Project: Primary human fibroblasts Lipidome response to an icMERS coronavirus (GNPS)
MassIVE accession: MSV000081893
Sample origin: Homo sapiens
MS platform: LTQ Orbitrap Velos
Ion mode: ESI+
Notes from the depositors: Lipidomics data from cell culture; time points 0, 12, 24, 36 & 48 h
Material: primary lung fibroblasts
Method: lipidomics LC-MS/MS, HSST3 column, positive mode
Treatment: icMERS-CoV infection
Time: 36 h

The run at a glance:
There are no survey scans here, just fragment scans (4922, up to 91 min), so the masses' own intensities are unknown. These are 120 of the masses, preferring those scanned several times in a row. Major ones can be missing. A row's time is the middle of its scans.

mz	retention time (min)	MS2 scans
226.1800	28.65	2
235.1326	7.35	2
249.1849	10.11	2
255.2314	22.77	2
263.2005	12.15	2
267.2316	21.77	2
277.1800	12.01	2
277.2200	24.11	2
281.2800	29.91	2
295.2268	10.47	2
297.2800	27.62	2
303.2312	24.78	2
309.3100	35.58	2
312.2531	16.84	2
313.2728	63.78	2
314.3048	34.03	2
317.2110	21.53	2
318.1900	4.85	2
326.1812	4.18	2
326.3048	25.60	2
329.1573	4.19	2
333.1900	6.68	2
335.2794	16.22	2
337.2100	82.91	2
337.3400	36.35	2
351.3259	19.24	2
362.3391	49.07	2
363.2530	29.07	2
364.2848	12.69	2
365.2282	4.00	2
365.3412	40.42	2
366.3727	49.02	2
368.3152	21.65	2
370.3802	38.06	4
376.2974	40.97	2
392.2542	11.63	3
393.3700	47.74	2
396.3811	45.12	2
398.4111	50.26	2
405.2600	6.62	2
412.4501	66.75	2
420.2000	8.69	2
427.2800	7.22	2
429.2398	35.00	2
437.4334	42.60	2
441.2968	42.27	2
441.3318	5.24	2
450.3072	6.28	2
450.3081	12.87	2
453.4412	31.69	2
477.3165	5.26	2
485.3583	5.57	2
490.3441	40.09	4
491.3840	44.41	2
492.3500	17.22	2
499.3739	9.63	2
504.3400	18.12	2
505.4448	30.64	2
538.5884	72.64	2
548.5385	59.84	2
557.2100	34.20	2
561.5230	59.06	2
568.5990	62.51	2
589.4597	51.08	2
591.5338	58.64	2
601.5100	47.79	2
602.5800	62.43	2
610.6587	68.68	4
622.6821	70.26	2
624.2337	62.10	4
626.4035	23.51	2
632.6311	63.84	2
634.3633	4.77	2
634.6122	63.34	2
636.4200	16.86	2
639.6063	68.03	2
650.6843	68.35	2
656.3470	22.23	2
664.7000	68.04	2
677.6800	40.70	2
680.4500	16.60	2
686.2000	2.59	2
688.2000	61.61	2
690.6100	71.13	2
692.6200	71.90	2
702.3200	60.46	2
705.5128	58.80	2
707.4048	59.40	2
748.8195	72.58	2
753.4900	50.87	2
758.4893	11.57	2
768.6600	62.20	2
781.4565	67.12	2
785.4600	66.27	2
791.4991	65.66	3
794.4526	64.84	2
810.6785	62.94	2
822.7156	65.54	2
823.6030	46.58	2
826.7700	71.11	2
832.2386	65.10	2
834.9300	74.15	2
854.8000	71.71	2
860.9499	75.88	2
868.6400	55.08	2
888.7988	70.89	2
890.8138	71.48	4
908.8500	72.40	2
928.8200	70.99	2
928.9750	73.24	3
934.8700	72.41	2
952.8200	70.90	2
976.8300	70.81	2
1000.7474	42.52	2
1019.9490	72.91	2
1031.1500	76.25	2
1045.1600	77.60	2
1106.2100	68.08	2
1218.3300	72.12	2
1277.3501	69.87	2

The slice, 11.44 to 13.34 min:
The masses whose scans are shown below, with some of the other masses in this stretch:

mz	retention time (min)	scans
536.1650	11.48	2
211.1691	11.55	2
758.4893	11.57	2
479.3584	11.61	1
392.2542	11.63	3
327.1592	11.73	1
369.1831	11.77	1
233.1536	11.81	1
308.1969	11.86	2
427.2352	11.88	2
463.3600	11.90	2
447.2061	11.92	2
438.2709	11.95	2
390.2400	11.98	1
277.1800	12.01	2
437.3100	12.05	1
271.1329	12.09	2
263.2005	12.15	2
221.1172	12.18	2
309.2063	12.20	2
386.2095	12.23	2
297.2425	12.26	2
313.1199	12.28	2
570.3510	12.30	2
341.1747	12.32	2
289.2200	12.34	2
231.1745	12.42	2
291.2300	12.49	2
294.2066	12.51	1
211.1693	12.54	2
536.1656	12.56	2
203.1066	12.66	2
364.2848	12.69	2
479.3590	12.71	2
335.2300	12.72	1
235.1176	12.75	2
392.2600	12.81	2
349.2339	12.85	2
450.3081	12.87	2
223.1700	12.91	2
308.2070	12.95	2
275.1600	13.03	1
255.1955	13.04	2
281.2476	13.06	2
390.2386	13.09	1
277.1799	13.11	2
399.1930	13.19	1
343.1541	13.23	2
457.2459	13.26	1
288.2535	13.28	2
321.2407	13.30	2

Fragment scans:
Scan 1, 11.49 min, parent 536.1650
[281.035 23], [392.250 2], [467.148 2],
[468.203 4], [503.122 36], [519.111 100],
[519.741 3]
Reads as siloxane background ion. This scan alone may not settle the call.

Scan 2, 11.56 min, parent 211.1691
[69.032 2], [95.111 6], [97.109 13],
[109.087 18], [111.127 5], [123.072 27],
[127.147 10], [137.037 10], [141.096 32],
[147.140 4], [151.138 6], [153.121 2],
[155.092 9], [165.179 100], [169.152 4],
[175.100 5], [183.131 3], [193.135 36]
The ion is C13H23O2+. This scan alone may not settle the call. Much of the strong signal is not assigned to this ion.

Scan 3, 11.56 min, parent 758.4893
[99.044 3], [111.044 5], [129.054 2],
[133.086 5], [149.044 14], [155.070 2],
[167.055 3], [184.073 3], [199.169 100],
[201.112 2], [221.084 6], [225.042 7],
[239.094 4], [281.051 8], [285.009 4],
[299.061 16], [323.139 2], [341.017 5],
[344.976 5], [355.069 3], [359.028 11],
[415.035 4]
[M+NH4]+ of C36H68O15; a weak lead is CCCCCCCCCC(=O)OCCOCCOCCOCCOCCOCCOCCOCCOCCOCCOC(=O)CCCCC(=O)O or something close to it.
Peak formulas, by exact mass:
111.044: C6H7O2+
133.086: C6H13O3+
149.044: C5H9O5+
199.169: C12H23O2+
281.051: C9H13O10+
299.061: C9H15O11+
Chance of each structure for C36H68O15 [M+NH4]+:
CCCCCCCCCC(=O)OCCOCCOCCOCCOCCOCCOCCOCCOCCOCCOC(=O)CCCCC(=O)O (0.36)
none of these (0.64)

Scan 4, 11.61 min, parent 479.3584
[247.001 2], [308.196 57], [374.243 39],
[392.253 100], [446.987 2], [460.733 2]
Candidate ion formulas, none certain: C26H47N4O4+ 0.09.

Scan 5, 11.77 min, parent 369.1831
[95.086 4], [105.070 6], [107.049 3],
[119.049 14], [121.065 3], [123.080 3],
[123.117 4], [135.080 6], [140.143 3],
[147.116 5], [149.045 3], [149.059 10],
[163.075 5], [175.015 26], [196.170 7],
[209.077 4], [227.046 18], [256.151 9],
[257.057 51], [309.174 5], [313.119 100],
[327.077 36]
Best ion formula, uncertain: C21H25N2O4+. This scan alone may not settle the call.
Peak formulas, by exact mass:
105.070: C8H9+
119.049: C8H7O+
135.080: C9H11O+
147.116: C11H15+
149.059: C9H9O2+
163.075: C10H11O2+
227.046: C12H7N2O3+
257.057: C13H9N2O4+
313.119: C17H17N2O4+

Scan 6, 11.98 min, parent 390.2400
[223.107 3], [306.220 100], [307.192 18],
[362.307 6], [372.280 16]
Candidate ion formulas, none certain: C26H32NO2+ 0.18; C19H37NO5P+ 0.09.

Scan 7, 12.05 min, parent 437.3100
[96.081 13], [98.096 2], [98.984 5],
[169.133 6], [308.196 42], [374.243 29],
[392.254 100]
Best ion formula, uncertain: C23H41N4O4+.
Peak formulas, by exact mass:
96.081: C6H10N+
169.133: C9H17N2O+
308.196: C16H26N3O3+
374.243: C21H32N3O3+
392.254: C21H34N3O4+

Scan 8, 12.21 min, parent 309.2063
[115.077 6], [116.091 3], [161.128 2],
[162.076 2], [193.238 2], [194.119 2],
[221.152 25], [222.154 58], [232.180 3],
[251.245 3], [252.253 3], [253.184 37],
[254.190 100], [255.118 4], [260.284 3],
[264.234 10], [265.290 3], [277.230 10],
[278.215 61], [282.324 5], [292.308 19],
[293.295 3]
The ion is C18H29O4+. This scan alone may not settle the call. Much of the strong signal is not assigned to this ion.

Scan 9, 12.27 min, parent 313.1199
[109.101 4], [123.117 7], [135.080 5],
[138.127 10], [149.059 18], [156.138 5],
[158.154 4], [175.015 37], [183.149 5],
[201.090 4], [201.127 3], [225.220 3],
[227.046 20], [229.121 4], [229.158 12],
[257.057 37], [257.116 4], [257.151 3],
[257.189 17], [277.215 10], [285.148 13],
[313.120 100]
Losses from the precursor: C4H8 to 257.057. By mass alone: 138.127 C9H16N+, 123.117 C9H15+, 109.101 C8H13+.

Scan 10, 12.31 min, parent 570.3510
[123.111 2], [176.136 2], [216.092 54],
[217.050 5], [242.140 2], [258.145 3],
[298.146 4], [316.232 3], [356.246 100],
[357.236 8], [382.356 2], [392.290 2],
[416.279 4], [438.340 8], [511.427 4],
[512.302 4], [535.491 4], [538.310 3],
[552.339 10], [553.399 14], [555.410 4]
Losses from the precursor: H2O to 552.339. Candidate ion formulas, none certain: C32H48N3O6+ 0.13.

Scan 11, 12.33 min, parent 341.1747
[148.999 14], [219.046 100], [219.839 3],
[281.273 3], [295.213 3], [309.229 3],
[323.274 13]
The ion is C21H25O4+. This scan alone may not settle the call. Much of the strong signal is not assigned to this ion.

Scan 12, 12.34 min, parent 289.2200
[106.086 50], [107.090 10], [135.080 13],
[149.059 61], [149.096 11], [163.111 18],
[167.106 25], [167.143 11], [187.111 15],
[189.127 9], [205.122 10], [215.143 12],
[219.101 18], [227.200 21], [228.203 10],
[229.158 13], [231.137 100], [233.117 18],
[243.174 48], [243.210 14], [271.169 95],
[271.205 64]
By mass alone: 106.086 C4H12NO2+.

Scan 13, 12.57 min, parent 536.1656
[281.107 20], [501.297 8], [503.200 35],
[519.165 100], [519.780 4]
Reads as siloxane background ion. This scan alone may not settle the call.

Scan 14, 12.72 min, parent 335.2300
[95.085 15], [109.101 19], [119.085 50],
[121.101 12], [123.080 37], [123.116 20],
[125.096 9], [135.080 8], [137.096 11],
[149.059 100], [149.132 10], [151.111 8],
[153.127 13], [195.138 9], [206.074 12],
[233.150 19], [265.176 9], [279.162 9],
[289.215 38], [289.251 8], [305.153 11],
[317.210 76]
By mass alone: 123.116 C9H15+, 121.101 C9H13+, 119.085 C9H11+, 109.101 C8H13+, 95.085 C7H11+.

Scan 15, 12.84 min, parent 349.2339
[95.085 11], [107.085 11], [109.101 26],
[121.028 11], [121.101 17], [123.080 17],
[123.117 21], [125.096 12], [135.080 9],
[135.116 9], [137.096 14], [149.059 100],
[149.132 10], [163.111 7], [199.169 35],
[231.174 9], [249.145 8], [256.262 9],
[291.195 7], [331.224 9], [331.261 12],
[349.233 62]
Candidate ion formulas, none certain: C21H33O4+ 0.57; C19H34NaO4+ 0.09. The first would be C21H32O4 as [M+H]+. If C21H33O4+: fragments: 331.224 C21H31O3+, 291.195 C18H27O3+, 231.174 C16H23O+, 199.169 C12H23O2+, 163.111 C11H15O+, 149.132 C11H17+, 149.059 C9H9O2+, 137.096 C9H13O+, 135.116 C10H15+, 135.080 C9H11O+, 125.096 C8H13O+, 123.117 C9H15+, 123.080 C8H11O+, 121.101 C9H13+, 121.028 C7H5O2+, 109.101 C8H13+, 107.085 C8H11+, 95.085 C7H11+.

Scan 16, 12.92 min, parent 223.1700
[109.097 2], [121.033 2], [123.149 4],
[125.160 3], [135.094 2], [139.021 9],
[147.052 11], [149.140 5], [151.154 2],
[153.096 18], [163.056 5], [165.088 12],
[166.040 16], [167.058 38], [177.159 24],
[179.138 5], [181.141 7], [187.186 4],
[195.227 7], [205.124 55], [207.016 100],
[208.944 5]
The ion is C14H23O2+. This scan alone may not settle the call. Much of the strong signal is not assigned to this ion.

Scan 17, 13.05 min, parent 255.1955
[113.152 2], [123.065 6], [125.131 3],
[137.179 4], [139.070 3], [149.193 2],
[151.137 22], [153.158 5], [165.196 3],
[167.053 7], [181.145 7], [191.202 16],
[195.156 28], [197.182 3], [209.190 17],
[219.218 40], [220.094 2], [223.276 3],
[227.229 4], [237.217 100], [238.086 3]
Best ion formula, uncertain: C15H27O3+. This scan alone may not settle the call. Much of the strong signal is not assigned to this ion.

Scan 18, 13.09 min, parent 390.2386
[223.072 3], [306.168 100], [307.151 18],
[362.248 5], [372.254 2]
Candidate ion formulas, none certain: C21H32N3O4+ 0.10.

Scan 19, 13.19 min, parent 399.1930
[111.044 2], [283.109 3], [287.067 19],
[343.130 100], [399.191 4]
Losses from the precursor: C4H8 to 343.130. Candidate ion formulas, none certain: C20H32O6P+ 0.33.

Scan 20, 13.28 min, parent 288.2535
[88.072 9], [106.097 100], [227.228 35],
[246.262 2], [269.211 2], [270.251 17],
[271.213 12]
The ion is C16H34NO3+. This scan alone may not settle the call. Much of the strong signal is not assigned to this ion.

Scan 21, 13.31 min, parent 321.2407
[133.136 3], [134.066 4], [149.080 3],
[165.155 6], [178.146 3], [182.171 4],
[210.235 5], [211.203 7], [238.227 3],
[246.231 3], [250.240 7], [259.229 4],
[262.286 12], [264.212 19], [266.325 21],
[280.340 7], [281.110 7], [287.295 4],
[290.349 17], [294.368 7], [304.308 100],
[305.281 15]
Best ion formula, uncertain: C20H33O3+. This scan alone may not settle the call.

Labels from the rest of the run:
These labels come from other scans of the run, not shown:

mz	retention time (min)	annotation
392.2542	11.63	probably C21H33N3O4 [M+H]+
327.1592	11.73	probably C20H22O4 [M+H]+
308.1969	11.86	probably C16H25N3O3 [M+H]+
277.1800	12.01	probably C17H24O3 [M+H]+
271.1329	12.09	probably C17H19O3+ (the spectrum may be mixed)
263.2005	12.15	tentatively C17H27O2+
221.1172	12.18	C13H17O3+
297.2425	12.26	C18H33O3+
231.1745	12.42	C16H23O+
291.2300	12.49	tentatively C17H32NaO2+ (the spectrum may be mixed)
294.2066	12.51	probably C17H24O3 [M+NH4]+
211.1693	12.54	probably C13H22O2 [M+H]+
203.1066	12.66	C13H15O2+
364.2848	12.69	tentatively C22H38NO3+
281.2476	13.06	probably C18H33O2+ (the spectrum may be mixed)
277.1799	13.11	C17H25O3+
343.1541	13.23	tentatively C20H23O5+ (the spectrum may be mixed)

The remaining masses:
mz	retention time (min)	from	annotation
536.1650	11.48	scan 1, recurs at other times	probably a siloxane background ion (perhaps background, or a peak's tail)
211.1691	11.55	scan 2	probably C13H23O2+ (the spectrum may be mixed)
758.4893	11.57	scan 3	tentatively CCCCCCCCCC(=O)OCCOCCOCCOCCOCCOCCOCCOCCOCCOCCOC(=O)CCCCC(=O)O or an isomer, C36H68O15 [M+NH4]+, usually a lab contaminant
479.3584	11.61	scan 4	unknown
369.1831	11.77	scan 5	tentatively C21H25N2O4+
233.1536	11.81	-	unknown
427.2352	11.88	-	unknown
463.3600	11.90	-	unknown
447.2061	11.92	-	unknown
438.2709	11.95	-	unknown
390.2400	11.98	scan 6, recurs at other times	unknown (perhaps background, or a peak's tail)
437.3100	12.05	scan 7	tentatively C23H41N4O4+
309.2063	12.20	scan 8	probably C18H29O4+ (the spectrum may be mixed)
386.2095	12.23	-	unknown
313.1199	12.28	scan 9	unknown
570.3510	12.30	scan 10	unknown
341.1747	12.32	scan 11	probably C21H25O4+ (the spectrum may be mixed)
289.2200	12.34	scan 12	unknown
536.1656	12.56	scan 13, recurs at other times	probably a siloxane background ion (perhaps background, or a peak's tail)
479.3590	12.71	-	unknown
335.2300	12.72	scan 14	unknown
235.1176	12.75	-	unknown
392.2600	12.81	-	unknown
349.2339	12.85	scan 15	unknown
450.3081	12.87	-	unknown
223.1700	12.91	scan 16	probably C14H23O2+ (the spectrum may be mixed)
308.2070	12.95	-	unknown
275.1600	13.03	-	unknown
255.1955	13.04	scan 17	tentatively C15H27O3+ (the spectrum may be mixed)
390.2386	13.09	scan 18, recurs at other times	unknown (perhaps background, or a peak's tail)
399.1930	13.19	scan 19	unknown
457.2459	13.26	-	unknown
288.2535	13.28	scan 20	probably C16H34NO3+ (the spectrum may be mixed)
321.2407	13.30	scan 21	tentatively C20H33O3+